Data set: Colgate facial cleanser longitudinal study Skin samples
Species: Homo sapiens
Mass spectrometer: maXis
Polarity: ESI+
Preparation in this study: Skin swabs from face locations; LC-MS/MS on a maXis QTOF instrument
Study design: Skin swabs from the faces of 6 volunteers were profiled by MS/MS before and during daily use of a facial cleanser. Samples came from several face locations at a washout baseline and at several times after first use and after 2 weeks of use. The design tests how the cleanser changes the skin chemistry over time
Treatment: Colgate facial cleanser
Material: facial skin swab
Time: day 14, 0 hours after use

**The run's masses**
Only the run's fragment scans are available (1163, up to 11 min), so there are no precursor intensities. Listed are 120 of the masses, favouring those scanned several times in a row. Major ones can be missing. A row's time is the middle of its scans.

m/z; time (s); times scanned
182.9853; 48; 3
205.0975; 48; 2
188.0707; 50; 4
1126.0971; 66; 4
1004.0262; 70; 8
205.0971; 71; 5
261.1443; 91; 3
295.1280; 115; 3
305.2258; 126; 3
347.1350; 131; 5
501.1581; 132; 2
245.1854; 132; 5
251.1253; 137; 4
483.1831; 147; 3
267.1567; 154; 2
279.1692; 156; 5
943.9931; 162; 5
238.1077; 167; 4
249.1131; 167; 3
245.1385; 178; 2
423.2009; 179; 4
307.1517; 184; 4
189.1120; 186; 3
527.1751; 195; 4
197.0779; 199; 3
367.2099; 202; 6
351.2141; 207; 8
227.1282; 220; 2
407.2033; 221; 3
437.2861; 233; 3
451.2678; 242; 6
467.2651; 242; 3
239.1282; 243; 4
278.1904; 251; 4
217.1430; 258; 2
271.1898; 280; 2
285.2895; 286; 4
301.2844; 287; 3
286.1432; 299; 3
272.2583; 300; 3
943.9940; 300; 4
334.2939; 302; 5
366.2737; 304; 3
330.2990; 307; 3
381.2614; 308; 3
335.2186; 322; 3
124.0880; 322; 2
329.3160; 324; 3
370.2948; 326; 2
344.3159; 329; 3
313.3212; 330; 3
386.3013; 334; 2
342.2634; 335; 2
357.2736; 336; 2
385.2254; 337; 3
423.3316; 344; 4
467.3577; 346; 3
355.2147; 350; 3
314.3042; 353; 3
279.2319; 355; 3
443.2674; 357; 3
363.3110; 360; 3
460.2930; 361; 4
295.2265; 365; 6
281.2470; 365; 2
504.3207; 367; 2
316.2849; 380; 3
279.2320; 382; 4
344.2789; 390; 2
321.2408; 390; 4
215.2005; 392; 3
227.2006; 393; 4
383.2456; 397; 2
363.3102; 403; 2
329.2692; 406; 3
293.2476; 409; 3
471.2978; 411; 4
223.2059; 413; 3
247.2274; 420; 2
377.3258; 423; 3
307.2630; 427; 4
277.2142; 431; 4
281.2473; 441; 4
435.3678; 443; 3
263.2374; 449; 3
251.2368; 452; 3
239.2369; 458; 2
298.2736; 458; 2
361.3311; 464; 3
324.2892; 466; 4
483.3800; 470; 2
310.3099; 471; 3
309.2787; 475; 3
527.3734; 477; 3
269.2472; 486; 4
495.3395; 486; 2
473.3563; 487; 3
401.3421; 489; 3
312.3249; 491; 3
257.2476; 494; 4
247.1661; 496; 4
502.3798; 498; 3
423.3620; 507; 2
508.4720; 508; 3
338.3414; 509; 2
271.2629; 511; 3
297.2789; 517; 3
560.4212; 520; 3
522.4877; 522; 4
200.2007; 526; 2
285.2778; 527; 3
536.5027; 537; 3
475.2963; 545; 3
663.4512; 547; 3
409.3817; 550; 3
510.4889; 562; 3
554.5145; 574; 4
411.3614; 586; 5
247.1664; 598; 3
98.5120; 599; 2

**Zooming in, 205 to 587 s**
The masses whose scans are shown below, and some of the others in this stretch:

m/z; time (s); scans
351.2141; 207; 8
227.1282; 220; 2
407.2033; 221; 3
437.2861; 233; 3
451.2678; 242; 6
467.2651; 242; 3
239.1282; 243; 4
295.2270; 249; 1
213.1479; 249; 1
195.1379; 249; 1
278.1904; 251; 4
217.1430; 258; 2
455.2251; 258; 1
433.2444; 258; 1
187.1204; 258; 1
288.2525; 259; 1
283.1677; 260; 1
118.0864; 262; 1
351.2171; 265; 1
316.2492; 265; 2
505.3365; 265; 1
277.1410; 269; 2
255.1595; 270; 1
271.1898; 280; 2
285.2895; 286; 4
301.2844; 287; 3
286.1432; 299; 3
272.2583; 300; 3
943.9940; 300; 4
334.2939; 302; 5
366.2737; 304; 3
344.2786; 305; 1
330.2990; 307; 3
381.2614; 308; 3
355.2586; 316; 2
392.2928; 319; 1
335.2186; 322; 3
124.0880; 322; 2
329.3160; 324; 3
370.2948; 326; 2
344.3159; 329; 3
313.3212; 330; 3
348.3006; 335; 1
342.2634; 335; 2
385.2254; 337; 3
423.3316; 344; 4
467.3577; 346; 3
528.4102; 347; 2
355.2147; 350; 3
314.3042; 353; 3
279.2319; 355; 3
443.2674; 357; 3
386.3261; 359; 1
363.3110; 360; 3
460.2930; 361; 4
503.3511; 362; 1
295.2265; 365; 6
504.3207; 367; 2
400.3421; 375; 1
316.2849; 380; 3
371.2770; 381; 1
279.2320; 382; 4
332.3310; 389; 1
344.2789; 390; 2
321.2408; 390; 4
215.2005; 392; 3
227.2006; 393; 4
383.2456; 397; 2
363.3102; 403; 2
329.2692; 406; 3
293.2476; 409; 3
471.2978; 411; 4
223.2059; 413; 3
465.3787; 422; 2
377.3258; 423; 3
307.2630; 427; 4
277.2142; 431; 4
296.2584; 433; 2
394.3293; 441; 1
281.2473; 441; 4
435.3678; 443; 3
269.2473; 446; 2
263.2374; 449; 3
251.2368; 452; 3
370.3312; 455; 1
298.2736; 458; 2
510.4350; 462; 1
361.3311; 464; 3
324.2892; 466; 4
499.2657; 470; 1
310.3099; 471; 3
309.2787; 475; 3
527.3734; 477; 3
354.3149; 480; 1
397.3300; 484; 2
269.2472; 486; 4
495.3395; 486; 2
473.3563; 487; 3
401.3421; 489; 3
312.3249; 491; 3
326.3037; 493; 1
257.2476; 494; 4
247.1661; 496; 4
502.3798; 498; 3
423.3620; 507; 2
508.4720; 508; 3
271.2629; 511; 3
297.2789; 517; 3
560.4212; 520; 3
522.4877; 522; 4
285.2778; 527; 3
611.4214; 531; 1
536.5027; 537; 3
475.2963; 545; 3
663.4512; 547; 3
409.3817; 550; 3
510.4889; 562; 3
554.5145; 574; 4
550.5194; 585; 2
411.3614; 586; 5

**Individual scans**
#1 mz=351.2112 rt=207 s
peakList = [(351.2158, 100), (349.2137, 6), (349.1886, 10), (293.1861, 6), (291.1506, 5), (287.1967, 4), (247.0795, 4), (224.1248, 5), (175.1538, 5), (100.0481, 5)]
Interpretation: Tentative composition C18H32NaO5+. Another ion of the same compound would help confirm this.

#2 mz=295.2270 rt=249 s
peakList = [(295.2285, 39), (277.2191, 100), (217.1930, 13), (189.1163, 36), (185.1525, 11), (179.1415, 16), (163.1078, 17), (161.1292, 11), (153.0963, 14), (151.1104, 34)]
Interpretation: Ion C18H31O3+, likely [M+H]+ of C18H30O3; structure open.

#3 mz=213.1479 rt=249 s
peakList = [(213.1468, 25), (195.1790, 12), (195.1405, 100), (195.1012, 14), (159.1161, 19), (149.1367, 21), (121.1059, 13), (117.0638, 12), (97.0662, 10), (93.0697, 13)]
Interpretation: Ion C12H21O3+, likely [M+H]+ of C12H20O3; structure open.

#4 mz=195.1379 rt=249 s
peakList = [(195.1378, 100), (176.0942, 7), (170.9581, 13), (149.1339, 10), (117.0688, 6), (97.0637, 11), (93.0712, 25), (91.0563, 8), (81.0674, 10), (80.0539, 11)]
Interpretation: Ion formula C12H19O2+; adduct and structure open. A better scan would help confirm this.

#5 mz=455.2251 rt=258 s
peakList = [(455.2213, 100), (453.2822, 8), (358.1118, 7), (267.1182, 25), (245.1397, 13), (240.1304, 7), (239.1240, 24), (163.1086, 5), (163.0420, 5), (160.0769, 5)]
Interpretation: Tentative composition C21H36NaO9+.
Annotated peaks: 163.1086 = C9H16NaO+; 239.1240 = C11H20NaO4+; 245.1397 = C12H21O5+; 267.1182 = C12H20NaO5+; 455.2213 = C21H36NaO9+ (precursor)

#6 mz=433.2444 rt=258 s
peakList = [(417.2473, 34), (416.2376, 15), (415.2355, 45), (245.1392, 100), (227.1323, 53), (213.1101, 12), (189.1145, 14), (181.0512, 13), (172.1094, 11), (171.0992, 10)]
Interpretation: Tentative composition C21H37O9+. A better scan would help confirm this.

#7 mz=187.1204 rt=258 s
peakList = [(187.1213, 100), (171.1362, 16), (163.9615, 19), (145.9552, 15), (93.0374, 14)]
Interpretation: Ion formula C10H16N2Na+; adduct and structure open. Another ion of the same compound would help confirm this.

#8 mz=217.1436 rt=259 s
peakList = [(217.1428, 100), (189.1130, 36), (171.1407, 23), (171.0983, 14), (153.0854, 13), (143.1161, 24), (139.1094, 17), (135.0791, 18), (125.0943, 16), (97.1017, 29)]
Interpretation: Ion C11H21O4+, likely [M+H]+ of C11H20O4; structure open.

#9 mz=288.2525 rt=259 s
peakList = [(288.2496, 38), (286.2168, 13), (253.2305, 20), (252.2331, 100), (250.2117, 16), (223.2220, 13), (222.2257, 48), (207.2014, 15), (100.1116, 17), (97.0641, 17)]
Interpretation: Ion C16H34NO3+, likely [M+H]+ of C16H33NO3; structure open.

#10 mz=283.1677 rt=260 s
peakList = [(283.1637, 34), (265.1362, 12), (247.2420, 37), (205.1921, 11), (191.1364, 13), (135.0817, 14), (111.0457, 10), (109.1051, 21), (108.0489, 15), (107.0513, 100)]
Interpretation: Tentative composition C19H23O2+. A better scan would help confirm this. Some main peaks are unassigned, so the spectrum may be mixed.

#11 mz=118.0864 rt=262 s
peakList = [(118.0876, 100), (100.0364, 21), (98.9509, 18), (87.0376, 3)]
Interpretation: Tentative composition C5H12NO2+.

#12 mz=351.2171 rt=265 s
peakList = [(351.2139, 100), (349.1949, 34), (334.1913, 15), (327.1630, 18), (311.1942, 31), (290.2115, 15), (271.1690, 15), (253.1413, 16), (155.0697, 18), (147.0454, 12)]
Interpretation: Tentative composition C20H31O5+. A better scan would help confirm this.

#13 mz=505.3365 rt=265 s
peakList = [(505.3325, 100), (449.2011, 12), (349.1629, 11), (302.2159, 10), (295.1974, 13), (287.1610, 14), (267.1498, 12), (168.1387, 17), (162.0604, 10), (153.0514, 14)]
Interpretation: Tentative composition C24H50NaO9+. Another ion of the same compound would help confirm this.

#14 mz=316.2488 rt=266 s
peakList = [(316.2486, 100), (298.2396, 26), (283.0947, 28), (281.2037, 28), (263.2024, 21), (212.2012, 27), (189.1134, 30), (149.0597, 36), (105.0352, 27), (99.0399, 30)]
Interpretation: Tentative composition C17H34NO4+. A better scan would help confirm this.

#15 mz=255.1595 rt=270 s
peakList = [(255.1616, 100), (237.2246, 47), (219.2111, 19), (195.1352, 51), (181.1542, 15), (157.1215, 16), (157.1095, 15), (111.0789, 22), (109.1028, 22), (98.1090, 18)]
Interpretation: Neutral losses: C6H10O4 to 109.1028.

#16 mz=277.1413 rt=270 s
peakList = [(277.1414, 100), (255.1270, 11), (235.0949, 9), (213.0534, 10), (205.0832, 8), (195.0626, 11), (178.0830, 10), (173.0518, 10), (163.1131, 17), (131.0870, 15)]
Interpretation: Tentative composition C14H22NaO4+. A better scan would help confirm this.

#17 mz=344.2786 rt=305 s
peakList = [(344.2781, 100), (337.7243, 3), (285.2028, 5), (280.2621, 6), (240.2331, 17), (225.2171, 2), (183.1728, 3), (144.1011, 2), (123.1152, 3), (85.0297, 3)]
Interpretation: Ion formula C19H38NO4+; adduct and structure open.
Annotated peaks: 144.1011 = C7H14NO2+; 183.1728 = C12H23O+; 240.2331 = C15H30NO+; 280.2621 = C18H34NO+ (loss of CH2O2 + H2O); 344.2781 = C19H38NO4+ (precursor)

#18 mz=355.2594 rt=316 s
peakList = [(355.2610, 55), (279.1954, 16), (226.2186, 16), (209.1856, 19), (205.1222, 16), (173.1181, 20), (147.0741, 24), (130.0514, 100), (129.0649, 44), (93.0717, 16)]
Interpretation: Tentatively the lipid FA 14:1 amide of glutamine (C19H34N2O4, [M+H]+).
Annotated peaks: 129.0649 = C5H9N2O2+; 173.1181 = C9H17O3+; 279.1954 = C17H27O3+ (loss of C2H8N2O); 355.2610 = C19H35N2O4+ (precursor)

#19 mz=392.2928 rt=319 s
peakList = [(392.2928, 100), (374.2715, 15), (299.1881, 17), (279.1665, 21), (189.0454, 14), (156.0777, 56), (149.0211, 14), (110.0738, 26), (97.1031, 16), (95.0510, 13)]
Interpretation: Tentative composition C22H38N3O3+. A better scan would help confirm this.

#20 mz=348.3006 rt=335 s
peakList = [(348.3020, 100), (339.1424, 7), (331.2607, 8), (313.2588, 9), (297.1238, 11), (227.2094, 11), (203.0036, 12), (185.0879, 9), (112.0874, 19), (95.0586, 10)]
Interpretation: Tentative composition C21H38N3O+. A better scan would help confirm this.

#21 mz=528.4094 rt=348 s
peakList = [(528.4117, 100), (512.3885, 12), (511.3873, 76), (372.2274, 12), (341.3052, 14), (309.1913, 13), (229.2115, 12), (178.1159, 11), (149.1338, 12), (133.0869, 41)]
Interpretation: Tentatively CCCCCCCCCCOCCOCCOCCOCCOCCOCCOCCOCCO or a related isomer (C26H54O9, [M+NH4]+).

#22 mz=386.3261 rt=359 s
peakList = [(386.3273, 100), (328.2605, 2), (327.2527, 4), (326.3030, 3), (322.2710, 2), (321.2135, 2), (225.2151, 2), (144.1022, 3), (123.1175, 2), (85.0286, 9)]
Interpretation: [M+H]+ of CAR 15:0, C22H43NO4 (rule-based lipid annotation).
Annotated peaks: 85.0286 = C4H5O2+; 123.1175 = C9H15+; 144.1022 = C7H14NO2+; 322.2710 = C20H36NO2+; 326.3030 = C20H40NO2+ (loss of C2H4O2); 327.2527 = C19H35O4+ (loss of C3H9N); 386.3273 = C22H44NO4+ (precursor)

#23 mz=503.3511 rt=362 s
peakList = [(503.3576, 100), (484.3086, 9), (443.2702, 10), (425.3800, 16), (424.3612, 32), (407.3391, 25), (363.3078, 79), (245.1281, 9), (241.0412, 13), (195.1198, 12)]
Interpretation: Tentative composition C25H52NaO8+. Another ion of the same compound would help confirm this.
Annotated peaks: 363.3078 = C20H43O5+; 407.3391 = C22H47O6+ (loss of C3H5NaO2); 503.3576 = C25H52NaO8+ (precursor)

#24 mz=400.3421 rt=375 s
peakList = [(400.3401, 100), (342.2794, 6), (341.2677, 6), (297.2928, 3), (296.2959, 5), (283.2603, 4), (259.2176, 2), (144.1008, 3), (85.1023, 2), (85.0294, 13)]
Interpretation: CAR 16:0, C23H45NO4, [M+H]+; acylcarnitine by its class-specific fragments.
Annotated peaks: 85.0294 = C4H5O2+; 85.1023 = C6H13+; 144.1008 = C7H14NO2+; 296.2959 = C19H38NO+; 341.2677 = C20H37O4+ (loss of C3H9N); 400.3401 = C23H46NO4+ (precursor)

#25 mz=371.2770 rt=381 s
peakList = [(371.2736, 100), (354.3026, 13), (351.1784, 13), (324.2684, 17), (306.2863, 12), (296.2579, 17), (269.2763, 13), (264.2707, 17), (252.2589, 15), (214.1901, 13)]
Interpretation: Ion formula C19H40NaO5+; adduct and structure open. Another ion of the same compound would help confirm this. Some main peaks are unassigned, so the spectrum may be mixed.

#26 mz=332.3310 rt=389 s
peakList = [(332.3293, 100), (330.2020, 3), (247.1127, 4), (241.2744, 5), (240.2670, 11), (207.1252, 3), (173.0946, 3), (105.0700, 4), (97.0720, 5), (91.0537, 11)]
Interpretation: [M]+ of C23H42N: Benzyl-dimethyl-tetradecylammonium, CCCCCCCCCCCCCC[N+](C)(C)Cc1ccccc1, or an isomer much like it. Likely class: Benzene and substituted derivatives.
Ranked candidates: 0.43 Benzyl-dimethyl-tetradecylammonium, CCCCCCCCCCCCCC[N+](C)(C)Cc1ccccc1 as [M]+; 0.04 Piptamine(antibiotic), CCCCCCCCCCCCCCCN(C)Cc1ccccc1 as [M+H]+; 0.53 none of these
Annotated peaks: 91.0537 = C7H7+; 105.0700 = C8H9+; 240.2670 = C16H34N+ (loss of C7H8); 332.3293 = C23H42N+ (precursor)

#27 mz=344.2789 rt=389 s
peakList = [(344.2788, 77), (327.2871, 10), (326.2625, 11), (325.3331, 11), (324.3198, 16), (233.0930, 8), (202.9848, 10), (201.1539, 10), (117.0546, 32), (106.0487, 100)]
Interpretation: Ion formula C19H38NO4+; adduct and structure open.
Annotated peaks: 106.0487 = C3H8NO3+; 117.0546 = C5H9O3+; 344.2788 = C19H38NO4+ (precursor)

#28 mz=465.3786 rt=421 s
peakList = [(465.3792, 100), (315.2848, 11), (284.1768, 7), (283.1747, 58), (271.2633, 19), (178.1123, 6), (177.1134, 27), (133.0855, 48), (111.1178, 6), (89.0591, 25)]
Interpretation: Ion C25H53O7+, likely [M+H]+ of C25H52O7; structure open.
Ranked candidates for C25H52O7 [M+H]+: 0.34 CCCCCCCCCCCCCOCCOCCOCCOCCOCCOCCO; 0.13 CC(C)CCCCCCCCCCOCCOCCOCCOCCOCCOCCO; 0.53 none of these
Annotated peaks: 111.1178 = C8H15+; 271.2633 = C17H35O2+; 283.1747 = C12H27O7+; 465.3792 = C25H53O7+ (precursor)

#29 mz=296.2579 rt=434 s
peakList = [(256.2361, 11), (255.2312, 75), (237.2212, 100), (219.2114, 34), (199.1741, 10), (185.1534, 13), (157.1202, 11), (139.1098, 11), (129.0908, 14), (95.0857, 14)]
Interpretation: Ion formula C18H34NO2+; adduct and structure open. Another ion of the same compound would help confirm this.
Annotated peaks: 95.0857 = C7H11+; 129.0908 = C7H13O2+; 185.1534 = C11H21O2+; 219.2114 = C16H27+ (loss of C2H7NO2); 237.2212 = C16H29O+ (loss of C2H5NO); 255.2312 = C16H31O2+ (loss of C2H3N)

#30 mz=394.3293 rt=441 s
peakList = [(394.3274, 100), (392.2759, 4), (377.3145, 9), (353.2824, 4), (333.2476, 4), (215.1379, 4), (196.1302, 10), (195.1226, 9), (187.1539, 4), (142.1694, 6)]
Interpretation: Ion formula C22H45NNaO3+; adduct and structure open. Another ion of the same compound would help confirm this.

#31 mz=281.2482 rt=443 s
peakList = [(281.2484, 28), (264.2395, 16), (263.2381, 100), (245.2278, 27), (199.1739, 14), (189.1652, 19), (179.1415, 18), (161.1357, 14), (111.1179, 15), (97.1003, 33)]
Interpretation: Ion C18H33O2+, likely [M+H]+ of C18H32O2; structure open.
Annotated peaks: 97.1003 = C7H13+; 111.1179 = C8H15+; 179.1415 = C12H19O+; 245.2278 = C18H29+ (loss of 2 H2O); 263.2381 = C18H31O+ (loss of H2O); 281.2484 = C18H33O2+ (precursor)

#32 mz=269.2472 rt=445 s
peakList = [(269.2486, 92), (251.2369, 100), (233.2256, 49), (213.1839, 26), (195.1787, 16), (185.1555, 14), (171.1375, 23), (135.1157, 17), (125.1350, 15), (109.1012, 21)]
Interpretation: Ion formula C17H33O2+; adduct and structure open.
Annotated peaks: 109.1012 = C8H13+; 135.1157 = C10H15+; 171.1375 = C10H19O2+ (loss of C7H14); 213.1839 = C13H25O2+ (loss of C4H8); 233.2256 = C17H29+ (loss of 2 H2O); 251.2369 = C17H31O+ (loss of H2O); 269.2486 = C17H33O2+ (precursor)

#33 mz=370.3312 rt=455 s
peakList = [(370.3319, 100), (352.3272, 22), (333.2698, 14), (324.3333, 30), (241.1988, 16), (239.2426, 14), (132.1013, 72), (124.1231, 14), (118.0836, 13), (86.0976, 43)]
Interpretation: Ion formula C22H44NO3+; adduct and structure open.

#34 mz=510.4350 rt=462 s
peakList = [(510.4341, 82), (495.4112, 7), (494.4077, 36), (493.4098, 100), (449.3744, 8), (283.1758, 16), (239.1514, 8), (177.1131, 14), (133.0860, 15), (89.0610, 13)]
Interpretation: Ion formula C27H60NO7+; adduct and structure open. Likely class: Organooxygen compounds.
Annotated peaks: 283.1758 = C12H27O7+; 493.4098 = C27H57O7+ (loss of NH3); 494.4077 = C26H56NO7+ (loss of CH4); 510.4341 = C27H60NO7+ (precursor)

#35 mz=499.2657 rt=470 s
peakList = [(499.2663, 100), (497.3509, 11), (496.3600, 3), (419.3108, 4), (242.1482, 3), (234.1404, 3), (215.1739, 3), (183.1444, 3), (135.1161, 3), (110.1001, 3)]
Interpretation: Neutral losses: SO3 to 419.3108.

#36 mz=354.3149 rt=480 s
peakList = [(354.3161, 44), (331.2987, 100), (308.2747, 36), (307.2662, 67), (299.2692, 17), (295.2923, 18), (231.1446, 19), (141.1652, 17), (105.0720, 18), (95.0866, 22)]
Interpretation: Neutral losses: C2H6O to 308.2747. By mass alone: 95.0866 C7H11+.

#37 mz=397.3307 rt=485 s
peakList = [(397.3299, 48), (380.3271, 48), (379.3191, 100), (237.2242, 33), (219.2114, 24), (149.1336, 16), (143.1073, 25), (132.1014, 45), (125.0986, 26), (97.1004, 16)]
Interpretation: Ion formula C24H45O4+; adduct and structure open.
Annotated peaks: 97.1004 = C7H13+; 143.1073 = C8H15O2+; 219.2114 = C16H27+; 379.3191 = C24H43O3+ (loss of H2O); 397.3299 = C24H45O4+ (precursor)

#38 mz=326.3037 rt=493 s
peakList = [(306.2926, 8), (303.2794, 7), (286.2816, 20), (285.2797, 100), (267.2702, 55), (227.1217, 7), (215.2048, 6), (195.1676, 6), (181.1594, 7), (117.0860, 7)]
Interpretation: Ion formula C20H40NO2+; adduct and structure open.
Annotated peaks: 181.1594 = C12H21O+; 285.2797 = C18H37O2+ (loss of C2H3N)

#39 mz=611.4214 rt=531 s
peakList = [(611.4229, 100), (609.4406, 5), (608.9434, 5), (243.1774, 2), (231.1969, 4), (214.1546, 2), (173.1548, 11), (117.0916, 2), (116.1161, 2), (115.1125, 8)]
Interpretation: By mass alone: 117.0916 C6H13O2+, 115.1125 C7H15O+.

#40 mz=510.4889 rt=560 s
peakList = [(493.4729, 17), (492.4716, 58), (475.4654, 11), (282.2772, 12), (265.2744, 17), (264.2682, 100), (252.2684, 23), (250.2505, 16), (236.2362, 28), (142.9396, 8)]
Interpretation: Level 3: Cer 18:1;O2/14:0 | C32H63NO3 | [M+H]+.
Annotated peaks: 236.2362 = C16H30N+; 250.2505 = C17H32N+; 252.2684 = C17H34N+; 264.2682 = C18H34N+; 282.2772 = C18H36NO+

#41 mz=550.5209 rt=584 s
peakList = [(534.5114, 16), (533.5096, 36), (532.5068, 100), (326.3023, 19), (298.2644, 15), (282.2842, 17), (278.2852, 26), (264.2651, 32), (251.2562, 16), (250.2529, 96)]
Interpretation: Ion C35H68NO3+, likely [M+H]+ of C35H67NO3; structure open. Likely class: Sphingolipids.
Annotated peaks: 250.2529 = C17H32N+; 278.2852 = C19H36N+; 326.3023 = C20H40NO2+; 532.5068 = C35H66NO2+ (loss of H2O)

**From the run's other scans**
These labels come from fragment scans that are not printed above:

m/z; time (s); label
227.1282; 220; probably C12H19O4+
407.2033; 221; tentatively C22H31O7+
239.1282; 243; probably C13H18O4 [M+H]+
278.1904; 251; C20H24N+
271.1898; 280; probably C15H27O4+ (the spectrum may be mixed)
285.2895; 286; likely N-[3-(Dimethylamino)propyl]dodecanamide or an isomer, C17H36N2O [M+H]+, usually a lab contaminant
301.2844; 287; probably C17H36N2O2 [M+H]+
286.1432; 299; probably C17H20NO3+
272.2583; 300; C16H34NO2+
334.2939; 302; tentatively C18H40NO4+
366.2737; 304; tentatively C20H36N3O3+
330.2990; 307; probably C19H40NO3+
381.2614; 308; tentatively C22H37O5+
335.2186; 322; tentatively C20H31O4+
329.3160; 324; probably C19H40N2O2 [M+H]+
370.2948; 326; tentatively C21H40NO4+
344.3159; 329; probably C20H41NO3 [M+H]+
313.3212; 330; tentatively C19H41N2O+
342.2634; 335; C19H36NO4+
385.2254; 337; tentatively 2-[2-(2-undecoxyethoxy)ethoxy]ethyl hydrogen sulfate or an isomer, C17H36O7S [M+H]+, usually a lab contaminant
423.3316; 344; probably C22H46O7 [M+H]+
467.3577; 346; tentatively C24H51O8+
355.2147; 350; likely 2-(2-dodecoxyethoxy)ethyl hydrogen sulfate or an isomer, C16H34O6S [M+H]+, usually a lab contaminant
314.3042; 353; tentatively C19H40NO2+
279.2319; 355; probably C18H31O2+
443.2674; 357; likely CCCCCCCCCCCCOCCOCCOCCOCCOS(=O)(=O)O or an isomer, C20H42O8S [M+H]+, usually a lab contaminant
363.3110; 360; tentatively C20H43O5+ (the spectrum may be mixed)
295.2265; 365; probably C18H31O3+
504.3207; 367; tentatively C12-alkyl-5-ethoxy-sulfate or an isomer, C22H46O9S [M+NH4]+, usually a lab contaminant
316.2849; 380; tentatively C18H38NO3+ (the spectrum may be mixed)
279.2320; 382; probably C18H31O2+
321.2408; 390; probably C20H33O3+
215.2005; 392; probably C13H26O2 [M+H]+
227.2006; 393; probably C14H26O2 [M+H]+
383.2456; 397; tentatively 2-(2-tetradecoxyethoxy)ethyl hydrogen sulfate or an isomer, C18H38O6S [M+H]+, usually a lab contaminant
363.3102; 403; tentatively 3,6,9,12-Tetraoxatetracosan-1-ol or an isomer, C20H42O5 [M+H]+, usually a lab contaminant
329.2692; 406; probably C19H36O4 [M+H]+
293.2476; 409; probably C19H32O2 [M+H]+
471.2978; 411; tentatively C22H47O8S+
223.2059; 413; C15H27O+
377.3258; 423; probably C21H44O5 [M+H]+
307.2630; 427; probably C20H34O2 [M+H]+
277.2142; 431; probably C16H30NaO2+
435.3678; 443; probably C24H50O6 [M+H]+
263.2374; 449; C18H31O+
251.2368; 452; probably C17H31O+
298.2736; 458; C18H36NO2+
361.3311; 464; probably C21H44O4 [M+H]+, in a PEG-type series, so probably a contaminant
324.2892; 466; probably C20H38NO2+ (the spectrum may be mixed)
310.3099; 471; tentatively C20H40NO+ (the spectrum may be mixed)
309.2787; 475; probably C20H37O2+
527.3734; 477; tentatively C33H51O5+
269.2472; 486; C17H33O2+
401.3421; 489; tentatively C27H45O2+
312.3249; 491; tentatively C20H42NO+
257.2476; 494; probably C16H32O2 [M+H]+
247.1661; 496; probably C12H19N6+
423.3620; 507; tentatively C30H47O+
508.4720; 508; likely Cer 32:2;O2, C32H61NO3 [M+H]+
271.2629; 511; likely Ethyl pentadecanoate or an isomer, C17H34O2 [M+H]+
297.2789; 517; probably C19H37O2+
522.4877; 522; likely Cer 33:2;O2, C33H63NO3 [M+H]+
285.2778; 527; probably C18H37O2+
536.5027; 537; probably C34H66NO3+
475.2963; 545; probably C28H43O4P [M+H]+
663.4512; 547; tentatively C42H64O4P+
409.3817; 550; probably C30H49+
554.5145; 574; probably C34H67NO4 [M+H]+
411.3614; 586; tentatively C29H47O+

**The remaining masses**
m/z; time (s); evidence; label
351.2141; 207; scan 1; tentatively C18H32NaO5+
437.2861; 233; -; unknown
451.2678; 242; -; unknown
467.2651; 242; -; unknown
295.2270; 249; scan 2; probably C18H30O3 [M+H]+
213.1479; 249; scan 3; probably C12H20O3 [M+H]+
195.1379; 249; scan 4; probably C12H19O2+
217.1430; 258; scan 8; probably C11H20O4 [M+H]+
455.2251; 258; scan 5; tentatively C21H36NaO9+
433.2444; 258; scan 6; tentatively C21H37O9+
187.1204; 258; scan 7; probably C10H16N2Na+
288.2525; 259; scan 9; probably C16H33NO3 [M+H]+
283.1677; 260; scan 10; tentatively C19H23O2+ (the spectrum may be mixed)
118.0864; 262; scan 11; tentatively C5H12NO2+
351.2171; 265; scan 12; tentatively C20H31O5+
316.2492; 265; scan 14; tentatively C17H34NO4+
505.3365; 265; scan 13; tentatively C24H50NaO9+
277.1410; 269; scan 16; tentatively C14H22NaO4+
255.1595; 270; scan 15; unknown
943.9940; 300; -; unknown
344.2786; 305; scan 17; C19H38NO4+
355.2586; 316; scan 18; tentatively FA 14:1 amide of glutamine, C19H34N2O4 [M+H]+
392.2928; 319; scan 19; tentatively C22H38N3O3+
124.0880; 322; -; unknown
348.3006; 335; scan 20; tentatively C21H38N3O+
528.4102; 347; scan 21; tentatively CCCCCCCCCCOCCOCCOCCOCCOCCOCCOCCOCCO or an isomer, C26H54O9 [M+NH4]+, usually a lab contaminant
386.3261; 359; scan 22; CAR 15:0, C22H43NO4 [M+H]+
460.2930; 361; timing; probably [M+NH4]+ of the molecule that gives 443.2674 (likely CCCCCCCCCCCCOCCOCCOCCOCCOS(=O)(=O)O or an isomer), usually a lab contaminant
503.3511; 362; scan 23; tentatively C25H52NaO8+
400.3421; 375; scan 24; CAR 16:0, C23H45NO4 [M+H]+
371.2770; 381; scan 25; probably C19H40NaO5+ (the spectrum may be mixed)
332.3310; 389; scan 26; Benzyl-dimethyl-tetradecylammonium or an isomer, C23H42N [M]+, usually a lab contaminant
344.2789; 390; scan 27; C19H38NO4+
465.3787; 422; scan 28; probably C25H52O7 [M+H]+
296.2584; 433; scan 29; probably C18H34NO2+
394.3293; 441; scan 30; probably C22H45NNaO3+
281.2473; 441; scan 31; probably C18H32O2 [M+H]+
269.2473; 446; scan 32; C17H33O2+
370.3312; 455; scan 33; probably C22H44NO3+
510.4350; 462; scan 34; C27H60NO7+
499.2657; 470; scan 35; unknown
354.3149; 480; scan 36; unknown
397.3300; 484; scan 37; C24H45O4+
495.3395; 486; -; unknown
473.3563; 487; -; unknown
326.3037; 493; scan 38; C20H40NO2+
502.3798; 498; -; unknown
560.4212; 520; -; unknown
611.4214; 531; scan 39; unknown
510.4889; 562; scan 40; Cer 18:1;O2/14:0, C32H63NO3 [M+H]+
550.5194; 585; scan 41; probably C35H67NO3 [M+H]+

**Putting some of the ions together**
- At 357 s, 2 masses probably come from one molecule, likely CCCCCCCCCCCCOCCOCCOCCOCCOS(=O)(=O)O or an isomer (C20H42O8S), usually a lab contaminant: 443.2674 [M+H]+ and 460.2930 [M+NH4]+.